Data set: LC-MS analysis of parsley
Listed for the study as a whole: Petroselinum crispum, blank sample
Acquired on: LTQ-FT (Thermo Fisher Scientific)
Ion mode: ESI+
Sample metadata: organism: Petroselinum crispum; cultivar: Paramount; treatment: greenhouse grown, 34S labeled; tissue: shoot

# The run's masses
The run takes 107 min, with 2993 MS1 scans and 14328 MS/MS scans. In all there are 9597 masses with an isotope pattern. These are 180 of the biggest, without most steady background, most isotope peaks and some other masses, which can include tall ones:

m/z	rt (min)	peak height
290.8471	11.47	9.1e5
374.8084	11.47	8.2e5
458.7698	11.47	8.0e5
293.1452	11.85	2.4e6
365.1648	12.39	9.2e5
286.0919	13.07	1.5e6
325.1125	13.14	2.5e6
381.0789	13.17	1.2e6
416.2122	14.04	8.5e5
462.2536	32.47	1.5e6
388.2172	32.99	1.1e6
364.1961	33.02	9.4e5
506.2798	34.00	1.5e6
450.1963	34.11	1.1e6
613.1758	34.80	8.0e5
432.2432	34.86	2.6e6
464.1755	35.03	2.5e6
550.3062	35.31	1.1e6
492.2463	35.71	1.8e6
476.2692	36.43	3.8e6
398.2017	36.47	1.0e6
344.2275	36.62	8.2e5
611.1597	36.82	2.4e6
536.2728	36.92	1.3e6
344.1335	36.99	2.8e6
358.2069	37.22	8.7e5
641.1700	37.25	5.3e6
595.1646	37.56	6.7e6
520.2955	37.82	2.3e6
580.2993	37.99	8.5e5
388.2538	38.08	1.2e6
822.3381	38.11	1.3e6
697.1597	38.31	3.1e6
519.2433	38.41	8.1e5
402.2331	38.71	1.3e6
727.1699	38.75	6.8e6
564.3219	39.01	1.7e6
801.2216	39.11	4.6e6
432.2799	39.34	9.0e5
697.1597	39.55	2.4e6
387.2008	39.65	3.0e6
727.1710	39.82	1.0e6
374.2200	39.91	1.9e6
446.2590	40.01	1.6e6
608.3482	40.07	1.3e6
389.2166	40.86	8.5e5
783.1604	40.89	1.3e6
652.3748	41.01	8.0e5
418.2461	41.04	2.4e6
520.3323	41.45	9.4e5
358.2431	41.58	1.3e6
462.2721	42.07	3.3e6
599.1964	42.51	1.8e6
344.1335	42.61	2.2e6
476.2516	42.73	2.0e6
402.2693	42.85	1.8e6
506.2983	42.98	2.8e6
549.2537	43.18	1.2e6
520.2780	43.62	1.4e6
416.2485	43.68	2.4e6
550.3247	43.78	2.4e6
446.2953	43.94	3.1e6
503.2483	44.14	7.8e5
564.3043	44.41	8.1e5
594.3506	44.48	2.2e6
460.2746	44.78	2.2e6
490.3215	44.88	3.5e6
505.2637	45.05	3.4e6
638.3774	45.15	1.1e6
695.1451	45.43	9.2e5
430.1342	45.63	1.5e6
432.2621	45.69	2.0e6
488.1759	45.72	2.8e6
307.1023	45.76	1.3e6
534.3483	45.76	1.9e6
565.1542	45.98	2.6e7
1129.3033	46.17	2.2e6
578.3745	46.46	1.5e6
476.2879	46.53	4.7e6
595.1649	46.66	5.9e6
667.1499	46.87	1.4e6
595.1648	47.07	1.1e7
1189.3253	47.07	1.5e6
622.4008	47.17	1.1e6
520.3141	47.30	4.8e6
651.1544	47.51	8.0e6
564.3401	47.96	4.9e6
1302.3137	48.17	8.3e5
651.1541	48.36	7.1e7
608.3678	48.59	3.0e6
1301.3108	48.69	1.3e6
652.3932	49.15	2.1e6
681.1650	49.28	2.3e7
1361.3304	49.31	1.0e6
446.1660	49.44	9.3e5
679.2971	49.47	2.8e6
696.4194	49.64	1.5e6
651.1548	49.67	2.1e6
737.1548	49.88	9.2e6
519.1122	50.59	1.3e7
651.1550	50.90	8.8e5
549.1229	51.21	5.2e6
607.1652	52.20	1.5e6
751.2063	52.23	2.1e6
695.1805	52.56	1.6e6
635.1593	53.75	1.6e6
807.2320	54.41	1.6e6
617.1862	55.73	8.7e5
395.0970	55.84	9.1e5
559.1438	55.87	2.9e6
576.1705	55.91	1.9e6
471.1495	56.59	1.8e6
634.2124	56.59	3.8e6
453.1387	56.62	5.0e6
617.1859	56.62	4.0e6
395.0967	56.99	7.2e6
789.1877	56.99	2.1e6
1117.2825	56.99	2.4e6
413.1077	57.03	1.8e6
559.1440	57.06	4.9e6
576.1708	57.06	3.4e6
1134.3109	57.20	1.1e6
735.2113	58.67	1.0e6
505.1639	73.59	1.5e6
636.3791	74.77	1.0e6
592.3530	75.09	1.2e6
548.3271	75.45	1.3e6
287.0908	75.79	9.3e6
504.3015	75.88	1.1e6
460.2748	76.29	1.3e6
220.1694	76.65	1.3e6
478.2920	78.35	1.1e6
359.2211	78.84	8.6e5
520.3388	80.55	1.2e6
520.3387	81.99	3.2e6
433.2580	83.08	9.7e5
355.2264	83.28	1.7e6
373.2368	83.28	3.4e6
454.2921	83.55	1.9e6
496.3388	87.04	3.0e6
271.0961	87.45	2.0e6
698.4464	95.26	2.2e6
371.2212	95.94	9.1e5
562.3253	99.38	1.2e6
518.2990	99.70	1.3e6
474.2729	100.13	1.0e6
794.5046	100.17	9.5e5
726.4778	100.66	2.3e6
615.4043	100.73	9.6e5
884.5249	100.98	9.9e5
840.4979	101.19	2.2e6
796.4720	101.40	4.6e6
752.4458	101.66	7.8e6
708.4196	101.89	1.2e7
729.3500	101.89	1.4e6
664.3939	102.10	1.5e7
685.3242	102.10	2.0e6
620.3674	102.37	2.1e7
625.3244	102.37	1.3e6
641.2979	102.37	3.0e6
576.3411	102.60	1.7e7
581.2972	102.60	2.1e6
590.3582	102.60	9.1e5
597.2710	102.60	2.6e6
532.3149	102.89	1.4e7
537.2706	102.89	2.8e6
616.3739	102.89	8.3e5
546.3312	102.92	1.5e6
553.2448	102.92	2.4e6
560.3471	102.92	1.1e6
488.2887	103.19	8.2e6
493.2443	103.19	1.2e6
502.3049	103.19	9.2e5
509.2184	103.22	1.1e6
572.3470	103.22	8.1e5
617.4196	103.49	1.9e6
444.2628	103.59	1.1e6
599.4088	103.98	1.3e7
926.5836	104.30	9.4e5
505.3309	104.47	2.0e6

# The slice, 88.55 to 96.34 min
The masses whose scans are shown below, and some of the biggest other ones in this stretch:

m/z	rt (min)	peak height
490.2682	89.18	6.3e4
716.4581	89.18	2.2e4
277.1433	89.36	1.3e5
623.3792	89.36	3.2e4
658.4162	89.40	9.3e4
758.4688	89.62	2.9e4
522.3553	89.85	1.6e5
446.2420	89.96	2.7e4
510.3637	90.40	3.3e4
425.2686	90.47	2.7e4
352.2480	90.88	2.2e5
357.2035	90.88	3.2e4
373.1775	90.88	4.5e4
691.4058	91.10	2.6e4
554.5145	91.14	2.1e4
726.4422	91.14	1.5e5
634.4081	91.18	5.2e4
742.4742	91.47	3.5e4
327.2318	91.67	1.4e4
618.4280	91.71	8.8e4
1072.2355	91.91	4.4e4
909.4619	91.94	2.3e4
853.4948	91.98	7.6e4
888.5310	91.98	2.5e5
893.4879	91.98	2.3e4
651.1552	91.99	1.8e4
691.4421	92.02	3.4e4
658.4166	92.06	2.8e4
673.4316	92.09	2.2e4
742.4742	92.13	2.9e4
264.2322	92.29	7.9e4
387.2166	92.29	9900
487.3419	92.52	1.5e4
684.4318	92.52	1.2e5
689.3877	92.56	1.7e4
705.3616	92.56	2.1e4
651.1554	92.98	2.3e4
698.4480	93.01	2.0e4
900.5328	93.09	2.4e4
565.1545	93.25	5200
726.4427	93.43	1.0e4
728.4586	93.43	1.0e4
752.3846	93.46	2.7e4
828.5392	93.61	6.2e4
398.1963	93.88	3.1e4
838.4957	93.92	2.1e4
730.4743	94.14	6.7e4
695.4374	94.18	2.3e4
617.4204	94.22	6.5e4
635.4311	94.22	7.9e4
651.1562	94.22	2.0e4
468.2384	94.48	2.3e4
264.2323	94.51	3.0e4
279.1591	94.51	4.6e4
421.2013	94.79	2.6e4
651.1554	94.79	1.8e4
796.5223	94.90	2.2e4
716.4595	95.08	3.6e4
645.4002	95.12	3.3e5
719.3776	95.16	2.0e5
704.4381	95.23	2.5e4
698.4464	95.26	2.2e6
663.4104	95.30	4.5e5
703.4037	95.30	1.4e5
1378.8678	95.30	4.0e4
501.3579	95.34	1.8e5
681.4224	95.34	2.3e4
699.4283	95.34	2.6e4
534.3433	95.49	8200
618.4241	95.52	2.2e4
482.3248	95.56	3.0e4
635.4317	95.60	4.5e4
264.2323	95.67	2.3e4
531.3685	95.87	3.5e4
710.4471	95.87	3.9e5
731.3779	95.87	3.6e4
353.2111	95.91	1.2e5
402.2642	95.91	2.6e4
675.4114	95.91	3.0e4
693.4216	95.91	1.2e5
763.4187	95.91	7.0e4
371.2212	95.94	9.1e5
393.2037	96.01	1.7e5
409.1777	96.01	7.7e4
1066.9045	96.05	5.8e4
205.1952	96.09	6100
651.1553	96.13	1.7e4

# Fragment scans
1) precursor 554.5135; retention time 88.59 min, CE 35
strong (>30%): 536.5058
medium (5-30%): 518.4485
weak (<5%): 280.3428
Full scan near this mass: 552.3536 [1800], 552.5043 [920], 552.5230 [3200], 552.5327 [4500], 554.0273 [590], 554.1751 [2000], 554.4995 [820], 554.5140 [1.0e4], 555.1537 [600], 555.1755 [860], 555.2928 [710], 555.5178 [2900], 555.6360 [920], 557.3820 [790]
Tentatively the lipid Cer 34:1;O3 (C34H67NO4, [M+H]+). Confidence 0.69.
Peak formulas, by exact mass:
  536.5058 = C34H66NO3+ loss of H2O

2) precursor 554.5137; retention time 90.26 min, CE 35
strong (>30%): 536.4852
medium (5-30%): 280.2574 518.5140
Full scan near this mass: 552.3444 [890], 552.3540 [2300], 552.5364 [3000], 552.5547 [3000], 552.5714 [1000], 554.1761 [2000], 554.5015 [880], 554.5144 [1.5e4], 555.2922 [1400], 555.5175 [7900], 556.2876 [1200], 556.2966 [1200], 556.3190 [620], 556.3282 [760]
Ion formula C34H68NO4+; adduct and structure open. This scan alone may not settle the call.

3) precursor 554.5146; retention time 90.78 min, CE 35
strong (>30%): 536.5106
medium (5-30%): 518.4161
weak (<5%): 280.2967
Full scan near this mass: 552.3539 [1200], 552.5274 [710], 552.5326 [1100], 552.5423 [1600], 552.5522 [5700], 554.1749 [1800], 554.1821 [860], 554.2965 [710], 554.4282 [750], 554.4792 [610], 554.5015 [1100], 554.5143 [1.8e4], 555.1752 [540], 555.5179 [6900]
Ion formula probably C34H68NO4+.

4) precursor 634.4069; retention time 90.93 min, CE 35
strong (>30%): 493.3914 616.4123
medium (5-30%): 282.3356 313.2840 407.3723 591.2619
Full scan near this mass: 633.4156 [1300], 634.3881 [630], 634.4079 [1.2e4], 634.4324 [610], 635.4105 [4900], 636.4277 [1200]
Ion formula probably C32H61NO9P+.

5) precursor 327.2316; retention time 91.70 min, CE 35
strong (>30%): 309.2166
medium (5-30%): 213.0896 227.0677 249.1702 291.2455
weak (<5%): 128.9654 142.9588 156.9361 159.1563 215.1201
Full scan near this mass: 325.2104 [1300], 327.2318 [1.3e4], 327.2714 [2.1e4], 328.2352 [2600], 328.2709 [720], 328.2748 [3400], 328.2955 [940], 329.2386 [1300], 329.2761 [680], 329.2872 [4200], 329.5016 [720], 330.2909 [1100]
Ion formula probably C22H31O2+. The spectrum may be mixed.

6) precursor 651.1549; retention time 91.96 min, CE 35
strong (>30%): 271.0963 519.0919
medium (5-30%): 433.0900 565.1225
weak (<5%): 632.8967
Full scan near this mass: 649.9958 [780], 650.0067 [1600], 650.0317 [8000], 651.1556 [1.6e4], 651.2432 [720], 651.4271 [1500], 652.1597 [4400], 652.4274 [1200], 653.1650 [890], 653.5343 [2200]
Ion formula C29H31O17+; adduct and structure open. This scan alone may not settle the call. Confidence 0.98.
Peak formulas, by exact mass:
  271.0963 = C16H15O4+
  519.0919 = C27H19O11+

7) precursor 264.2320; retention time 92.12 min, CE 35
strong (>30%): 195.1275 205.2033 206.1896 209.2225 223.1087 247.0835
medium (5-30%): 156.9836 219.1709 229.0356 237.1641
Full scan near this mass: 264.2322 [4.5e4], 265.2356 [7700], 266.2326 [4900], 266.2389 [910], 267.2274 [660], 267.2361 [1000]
Ion formula probably C17H30NO+. Much of the strong signal is not assigned to this ion.

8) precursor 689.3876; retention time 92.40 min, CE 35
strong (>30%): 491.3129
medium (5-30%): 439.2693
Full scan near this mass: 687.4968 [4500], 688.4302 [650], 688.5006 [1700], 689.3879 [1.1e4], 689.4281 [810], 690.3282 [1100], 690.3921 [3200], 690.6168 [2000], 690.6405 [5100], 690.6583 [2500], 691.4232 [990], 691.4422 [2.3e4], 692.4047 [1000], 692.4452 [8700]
Ranked ion formulas (unconfirmed): C36H58NaO11+ 0.64. Top candidate: [M+Na]+ of C36H58O11. Assuming C36H58NaO11+: peaks explained: 491.3129 C30H44NaO4+, 439.2693 C24H39O7+.

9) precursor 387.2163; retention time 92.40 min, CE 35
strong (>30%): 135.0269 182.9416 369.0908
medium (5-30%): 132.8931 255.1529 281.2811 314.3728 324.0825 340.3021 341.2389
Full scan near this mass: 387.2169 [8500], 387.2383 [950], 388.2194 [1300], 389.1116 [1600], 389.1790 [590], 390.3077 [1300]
Ion formula probably C23H31O5+. This scan alone may not settle the call. Much of the strong signal is not assigned to this ion.

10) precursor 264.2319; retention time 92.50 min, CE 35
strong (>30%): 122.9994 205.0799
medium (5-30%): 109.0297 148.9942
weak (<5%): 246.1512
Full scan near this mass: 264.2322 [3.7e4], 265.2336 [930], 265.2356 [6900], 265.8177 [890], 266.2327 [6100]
Ion formula C17H30NO+; adduct and structure open. This scan alone may not settle the call. Much of the strong signal is not assigned to this ion.

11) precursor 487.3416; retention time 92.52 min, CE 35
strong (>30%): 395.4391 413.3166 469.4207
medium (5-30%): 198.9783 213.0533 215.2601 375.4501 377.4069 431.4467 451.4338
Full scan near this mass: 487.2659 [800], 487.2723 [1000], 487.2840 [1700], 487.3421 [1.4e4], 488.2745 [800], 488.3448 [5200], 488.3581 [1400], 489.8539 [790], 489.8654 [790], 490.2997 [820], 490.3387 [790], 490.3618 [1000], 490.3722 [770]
Ion formula probably C30H47O5+. Much of the strong signal is not assigned to this ion.

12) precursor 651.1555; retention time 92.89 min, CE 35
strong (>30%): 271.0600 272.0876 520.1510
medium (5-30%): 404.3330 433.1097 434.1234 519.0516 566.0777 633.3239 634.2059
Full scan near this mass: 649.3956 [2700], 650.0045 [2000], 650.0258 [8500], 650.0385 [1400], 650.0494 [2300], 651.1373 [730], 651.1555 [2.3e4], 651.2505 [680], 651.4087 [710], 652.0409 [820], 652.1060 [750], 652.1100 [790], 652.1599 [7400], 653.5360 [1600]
Ion formula C29H31O17+; adduct and structure open. This scan alone may not settle the call.

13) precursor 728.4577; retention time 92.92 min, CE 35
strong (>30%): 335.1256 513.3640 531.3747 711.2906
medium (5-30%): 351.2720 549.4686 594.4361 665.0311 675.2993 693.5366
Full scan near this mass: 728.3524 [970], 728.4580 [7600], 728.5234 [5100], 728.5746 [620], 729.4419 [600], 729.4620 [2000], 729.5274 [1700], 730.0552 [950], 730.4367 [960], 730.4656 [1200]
Ion formula probably C38H66NO12+.

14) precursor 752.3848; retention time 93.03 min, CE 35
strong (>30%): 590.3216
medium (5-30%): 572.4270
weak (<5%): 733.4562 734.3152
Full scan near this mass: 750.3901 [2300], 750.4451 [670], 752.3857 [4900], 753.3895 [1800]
Best formula C40H52ClF2N7O3 as [M+H]+; not identified further.

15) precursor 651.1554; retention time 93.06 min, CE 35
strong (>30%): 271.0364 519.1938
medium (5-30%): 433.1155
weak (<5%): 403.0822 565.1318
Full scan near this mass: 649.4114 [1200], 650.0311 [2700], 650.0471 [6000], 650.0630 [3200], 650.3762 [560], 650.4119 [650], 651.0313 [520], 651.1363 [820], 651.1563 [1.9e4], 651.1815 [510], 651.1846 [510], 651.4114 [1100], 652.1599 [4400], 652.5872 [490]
Ion formula C29H31O17+; adduct and structure open. This scan alone may not settle the call.

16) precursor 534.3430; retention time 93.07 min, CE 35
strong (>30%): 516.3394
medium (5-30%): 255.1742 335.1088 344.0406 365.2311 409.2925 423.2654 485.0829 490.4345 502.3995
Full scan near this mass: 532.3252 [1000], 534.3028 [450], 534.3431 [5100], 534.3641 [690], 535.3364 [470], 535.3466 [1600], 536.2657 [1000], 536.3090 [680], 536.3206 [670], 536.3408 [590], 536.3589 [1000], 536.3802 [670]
Ion formula probably C30H48NO7+.

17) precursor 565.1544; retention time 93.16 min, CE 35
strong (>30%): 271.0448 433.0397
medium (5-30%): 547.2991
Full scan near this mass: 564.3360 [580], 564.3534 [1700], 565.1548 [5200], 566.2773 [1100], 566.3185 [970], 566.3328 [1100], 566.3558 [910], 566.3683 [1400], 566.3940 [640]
Ranked ion formulas (unconfirmed): C26H29O14+ 0.92. Top candidate: [M+H]+ of C26H28O14. Assuming C26H29O14+: fragments: 433.0397 C19H13O12+, 271.0448 C11H11O8+.

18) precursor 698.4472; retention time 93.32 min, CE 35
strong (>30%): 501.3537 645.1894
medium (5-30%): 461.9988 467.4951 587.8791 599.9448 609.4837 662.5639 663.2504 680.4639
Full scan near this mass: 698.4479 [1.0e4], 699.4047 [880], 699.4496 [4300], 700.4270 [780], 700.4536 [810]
Ion formula probably C37H64NO11+.

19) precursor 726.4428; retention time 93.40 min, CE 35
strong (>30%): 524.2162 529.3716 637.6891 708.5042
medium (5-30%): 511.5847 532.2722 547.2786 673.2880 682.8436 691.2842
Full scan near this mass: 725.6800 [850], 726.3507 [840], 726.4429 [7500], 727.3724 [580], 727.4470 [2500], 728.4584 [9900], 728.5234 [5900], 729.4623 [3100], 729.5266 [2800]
Ion formula probably C38H64NO12+. This scan alone may not settle the call. Much of the strong signal is not assigned to this ion.

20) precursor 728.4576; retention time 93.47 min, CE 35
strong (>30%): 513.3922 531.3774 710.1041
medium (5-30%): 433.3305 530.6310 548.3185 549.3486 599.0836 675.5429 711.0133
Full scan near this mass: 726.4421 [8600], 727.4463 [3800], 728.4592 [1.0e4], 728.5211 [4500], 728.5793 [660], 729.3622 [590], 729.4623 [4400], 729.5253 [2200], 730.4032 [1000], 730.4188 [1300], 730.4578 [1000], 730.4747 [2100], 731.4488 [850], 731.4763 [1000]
Ion formula probably C38H66NO12+. Confidence 0.50.
Peak formulas, by exact mass:
  433.3305 = C27H45O4+
  513.3922 = C33H53O4+

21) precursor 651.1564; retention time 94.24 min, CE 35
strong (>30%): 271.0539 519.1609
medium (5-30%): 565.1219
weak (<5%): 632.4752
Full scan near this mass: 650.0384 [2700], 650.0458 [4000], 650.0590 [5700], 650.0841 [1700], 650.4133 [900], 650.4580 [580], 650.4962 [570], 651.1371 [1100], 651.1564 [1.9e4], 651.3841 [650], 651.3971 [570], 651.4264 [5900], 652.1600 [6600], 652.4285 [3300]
Ion formula C29H31O17+; adduct and structure open. This scan alone may not settle the call. Confidence 0.98.

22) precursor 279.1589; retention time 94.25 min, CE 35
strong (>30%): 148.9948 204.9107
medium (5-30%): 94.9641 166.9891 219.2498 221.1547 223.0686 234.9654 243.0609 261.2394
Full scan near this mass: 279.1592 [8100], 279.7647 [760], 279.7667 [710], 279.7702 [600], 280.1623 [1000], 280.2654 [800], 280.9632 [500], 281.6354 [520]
Ion formula probably C16H23O4+. Much of the strong signal is not assigned to this ion.

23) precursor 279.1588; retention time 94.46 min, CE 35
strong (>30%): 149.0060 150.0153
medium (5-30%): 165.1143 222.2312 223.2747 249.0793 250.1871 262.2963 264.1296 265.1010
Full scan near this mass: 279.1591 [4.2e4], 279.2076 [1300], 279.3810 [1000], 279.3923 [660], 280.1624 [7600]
Ion formula C16H23O4+; adduct and structure open. This scan alone may not settle the call. Much of the strong signal is not assigned to this ion.

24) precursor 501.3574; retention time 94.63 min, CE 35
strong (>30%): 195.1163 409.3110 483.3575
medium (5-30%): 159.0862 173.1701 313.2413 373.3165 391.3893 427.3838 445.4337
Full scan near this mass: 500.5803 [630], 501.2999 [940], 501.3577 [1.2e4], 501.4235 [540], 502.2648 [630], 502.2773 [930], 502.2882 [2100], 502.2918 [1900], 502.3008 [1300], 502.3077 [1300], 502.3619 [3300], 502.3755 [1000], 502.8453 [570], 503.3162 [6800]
Ion formula probably C31H49O5+. Much of the strong signal is not assigned to this ion.

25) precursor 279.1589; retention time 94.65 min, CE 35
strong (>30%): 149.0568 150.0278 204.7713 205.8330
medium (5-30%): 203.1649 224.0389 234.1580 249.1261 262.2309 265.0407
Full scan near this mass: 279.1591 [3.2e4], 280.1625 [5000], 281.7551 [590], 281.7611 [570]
Ion formula C16H23O4+; adduct and structure open. This scan alone may not settle the call. Much of the strong signal is not assigned to this ion.

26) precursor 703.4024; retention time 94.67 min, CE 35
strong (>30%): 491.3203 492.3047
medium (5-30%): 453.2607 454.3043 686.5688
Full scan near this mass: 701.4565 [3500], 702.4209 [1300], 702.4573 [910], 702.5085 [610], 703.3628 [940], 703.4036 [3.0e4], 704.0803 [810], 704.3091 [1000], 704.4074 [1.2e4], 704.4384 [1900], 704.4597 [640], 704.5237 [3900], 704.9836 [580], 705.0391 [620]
Ranked ion formulas (unconfirmed): C37H60NaO11+ 0.63. Top candidate: [M+Na]+ of C37H60O11.

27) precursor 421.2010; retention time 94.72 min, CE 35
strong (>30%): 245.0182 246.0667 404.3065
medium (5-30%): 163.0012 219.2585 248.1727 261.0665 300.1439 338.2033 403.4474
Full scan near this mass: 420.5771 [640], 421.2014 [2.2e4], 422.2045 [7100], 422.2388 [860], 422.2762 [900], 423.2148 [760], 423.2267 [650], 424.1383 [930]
Ion formula probably C26H29O5+. This scan alone may not settle the call. Much of the strong signal is not assigned to this ion.

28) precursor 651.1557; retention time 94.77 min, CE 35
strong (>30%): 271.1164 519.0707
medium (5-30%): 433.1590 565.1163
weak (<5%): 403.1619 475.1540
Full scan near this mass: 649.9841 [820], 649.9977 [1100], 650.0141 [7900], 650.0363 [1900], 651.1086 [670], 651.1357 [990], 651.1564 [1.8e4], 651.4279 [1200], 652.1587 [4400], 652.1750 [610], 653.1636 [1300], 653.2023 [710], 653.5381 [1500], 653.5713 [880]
Ranked ion formulas (unconfirmed): C37H26F3N2O4S+ 0.30.

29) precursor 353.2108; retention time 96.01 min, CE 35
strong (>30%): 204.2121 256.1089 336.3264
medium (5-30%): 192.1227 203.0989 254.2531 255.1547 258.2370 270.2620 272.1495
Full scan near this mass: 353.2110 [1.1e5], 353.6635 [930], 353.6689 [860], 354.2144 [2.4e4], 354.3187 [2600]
Ion formula C23H29O3+; adduct and structure open. This scan alone may not settle the call. Much of the strong signal is not assigned to this ion.

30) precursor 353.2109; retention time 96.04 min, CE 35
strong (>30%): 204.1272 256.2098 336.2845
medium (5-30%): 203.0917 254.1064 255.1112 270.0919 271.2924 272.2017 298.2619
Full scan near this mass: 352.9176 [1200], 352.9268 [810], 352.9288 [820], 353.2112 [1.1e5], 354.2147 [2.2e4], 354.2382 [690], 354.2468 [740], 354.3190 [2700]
Ion formula C23H29O3+; adduct and structure open. This scan alone may not settle the call. Much of the strong signal is not assigned to this ion.

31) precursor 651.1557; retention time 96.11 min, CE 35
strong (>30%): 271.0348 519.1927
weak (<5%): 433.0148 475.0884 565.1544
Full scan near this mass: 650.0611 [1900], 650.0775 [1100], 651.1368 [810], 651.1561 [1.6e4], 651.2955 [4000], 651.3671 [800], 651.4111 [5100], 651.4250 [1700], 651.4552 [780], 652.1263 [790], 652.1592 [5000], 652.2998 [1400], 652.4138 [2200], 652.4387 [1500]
Ranked ion formulas (unconfirmed): C21H37N2O17P2+ 0.39; C37H26F3N2O4S+ 0.36.

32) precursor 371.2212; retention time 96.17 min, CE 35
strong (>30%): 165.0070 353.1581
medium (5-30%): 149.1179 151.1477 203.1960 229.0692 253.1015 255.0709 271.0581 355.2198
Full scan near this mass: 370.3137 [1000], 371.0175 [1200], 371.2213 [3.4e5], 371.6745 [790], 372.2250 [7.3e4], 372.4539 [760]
Ion formula C23H31O4+; adduct and structure open. This scan alone may not settle the call. Much of the strong signal is not assigned to this ion.

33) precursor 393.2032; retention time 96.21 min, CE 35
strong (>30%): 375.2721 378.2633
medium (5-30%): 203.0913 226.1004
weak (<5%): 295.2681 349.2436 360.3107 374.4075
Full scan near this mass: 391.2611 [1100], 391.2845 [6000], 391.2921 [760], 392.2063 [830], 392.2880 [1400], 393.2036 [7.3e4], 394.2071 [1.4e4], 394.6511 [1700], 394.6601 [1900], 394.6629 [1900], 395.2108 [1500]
Appears at about the same time as scan 32, and the two masses fit one molecule, C23H30O4, as [M+H]+ there and [M+Na]+ here. That would make the ion C23H30NaO4+.

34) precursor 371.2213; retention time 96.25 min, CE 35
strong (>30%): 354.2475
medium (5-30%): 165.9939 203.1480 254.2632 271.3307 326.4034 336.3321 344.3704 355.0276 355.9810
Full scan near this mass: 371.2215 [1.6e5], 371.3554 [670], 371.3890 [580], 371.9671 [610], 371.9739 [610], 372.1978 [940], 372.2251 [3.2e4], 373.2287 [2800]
Ion formula C23H31O4+; adduct and structure open. This scan alone may not settle the call. Much of the strong signal is not assigned to this ion.

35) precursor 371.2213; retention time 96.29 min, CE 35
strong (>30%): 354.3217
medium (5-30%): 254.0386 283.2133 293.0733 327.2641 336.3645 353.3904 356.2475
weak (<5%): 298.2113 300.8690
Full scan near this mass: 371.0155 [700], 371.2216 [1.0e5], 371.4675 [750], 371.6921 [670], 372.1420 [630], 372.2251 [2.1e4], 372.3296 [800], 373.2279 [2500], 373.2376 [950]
Ion formula probably C23H31O4+. This ion alone may not settle the call. Much of the strong signal is not assigned to this ion.

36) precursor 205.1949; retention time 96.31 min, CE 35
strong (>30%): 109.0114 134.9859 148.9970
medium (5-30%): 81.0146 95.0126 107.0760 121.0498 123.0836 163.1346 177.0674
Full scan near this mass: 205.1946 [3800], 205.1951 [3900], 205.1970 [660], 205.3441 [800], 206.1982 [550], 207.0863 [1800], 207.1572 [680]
No confident match or formula. The spectrum may be mixed.

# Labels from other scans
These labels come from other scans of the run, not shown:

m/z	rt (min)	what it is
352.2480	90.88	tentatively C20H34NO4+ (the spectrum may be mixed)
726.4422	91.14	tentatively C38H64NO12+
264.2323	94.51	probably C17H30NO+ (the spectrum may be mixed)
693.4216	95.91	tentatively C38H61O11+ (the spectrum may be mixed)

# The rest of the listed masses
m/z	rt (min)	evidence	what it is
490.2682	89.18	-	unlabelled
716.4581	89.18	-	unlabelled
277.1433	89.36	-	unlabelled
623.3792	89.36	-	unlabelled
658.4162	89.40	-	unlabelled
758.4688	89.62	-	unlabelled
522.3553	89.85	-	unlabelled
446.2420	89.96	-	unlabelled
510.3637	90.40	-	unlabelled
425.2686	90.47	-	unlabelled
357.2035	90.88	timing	probably [M+Na]+ of the molecule that gives 352.2480 (tentatively C20H30O4)
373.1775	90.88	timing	probably [M+K]+ of the molecule that gives 352.2480 (tentatively C20H30O4)
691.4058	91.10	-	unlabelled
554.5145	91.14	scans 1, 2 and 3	tentatively Cer 34:1;O3, C34H67NO4 [M+H]+
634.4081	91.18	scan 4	tentatively C32H61NO9P+
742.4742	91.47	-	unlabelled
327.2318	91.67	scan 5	tentatively C22H31O2+ (the spectrum may be mixed)
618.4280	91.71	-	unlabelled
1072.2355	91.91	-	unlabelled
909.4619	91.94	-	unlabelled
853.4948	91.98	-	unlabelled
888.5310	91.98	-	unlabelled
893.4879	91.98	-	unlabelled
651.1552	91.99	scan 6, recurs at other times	probably C29H31O17+ (perhaps background, or a peak's tail)
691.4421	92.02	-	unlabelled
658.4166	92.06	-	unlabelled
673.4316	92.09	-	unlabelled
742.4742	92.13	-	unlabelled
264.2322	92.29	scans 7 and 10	tentatively C17H30NO+ (the spectrum may be mixed)
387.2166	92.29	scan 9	tentatively C23H31O5+ (the spectrum may be mixed)
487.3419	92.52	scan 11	tentatively C30H47O5+ (the spectrum may be mixed)
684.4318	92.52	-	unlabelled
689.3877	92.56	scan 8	unlabelled
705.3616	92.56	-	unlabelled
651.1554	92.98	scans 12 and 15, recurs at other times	probably C29H31O17+ (perhaps background, or a peak's tail)
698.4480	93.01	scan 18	tentatively C37H64NO11+
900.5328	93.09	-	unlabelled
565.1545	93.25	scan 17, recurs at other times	unlabelled (perhaps background, or a peak's tail)
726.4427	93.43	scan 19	tentatively C38H64NO12+ (the spectrum may be mixed)
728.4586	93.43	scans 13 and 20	tentatively C38H66NO12+
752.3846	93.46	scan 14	probably C40H52ClF2N7O3 [M+H]+
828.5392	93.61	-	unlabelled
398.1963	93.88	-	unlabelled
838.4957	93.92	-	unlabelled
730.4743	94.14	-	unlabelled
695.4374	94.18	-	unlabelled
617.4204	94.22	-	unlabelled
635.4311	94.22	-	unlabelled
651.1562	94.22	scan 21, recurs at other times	probably C29H31O17+ (perhaps background, or a peak's tail)
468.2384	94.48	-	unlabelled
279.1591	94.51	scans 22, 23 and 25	tentatively C16H23O4+ (the spectrum may be mixed)
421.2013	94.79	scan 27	tentatively C26H29O5+ (the spectrum may be mixed)
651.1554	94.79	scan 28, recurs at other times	unlabelled (perhaps background, or a peak's tail)
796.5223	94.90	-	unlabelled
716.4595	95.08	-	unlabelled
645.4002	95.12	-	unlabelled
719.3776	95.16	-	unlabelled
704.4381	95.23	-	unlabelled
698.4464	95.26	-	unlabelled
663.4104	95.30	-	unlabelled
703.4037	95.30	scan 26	unlabelled
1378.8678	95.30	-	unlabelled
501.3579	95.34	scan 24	tentatively C31H49O5+ (the spectrum may be mixed)
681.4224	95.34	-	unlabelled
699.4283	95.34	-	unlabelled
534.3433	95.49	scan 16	tentatively C30H48NO7+
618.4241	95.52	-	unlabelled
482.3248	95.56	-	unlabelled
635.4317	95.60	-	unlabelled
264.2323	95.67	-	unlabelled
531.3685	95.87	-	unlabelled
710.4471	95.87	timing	probably [M+NH4]+ of the molecule that gives 693.4216 (tentatively C38H60O11)
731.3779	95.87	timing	probably [M+K]+ of the molecule that gives 693.4216 (tentatively C38H60O11)
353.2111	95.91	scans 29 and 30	probably C23H29O3+ (the spectrum may be mixed)
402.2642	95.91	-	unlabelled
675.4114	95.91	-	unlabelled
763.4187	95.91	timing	probably [2M+Na]+ of the molecule that gives 371.2212 (C23H30O4)
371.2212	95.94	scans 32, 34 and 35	probably C23H31O4+ (the spectrum may be mixed), which with 393.2037, 409.1777 and 763.4187 fits [M+H]+ of C23H30O4
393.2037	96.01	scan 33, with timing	probably [M+Na]+ of the molecule that gives 371.2212 (C23H30O4)
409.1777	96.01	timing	probably [M+K]+ of the molecule that gives 371.2212 (C23H30O4)
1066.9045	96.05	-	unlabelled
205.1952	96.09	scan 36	unlabelled
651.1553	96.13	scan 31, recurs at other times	unlabelled (perhaps background, or a peak's tail)

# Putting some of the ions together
- At 90.88 min, 3 masses probably come from one molecule, C20H30O4: 352.2480 [M+NH4]+, 357.2035 [M+Na]+ and 373.1775 [M+K]+.
- At 95.91 min, 3 masses probably come from one molecule, C38H60O11: 693.4216 [M+H]+, 710.4471 [M+NH4]+ and 731.3779 [M+K]+.
- At 95.94 min, 4 masses probably come from one molecule, C23H30O4: 371.2212 [M+H]+, 393.2037 [M+Na]+, 409.1777 [M+K]+ and 763.4187 [2M+Na]+.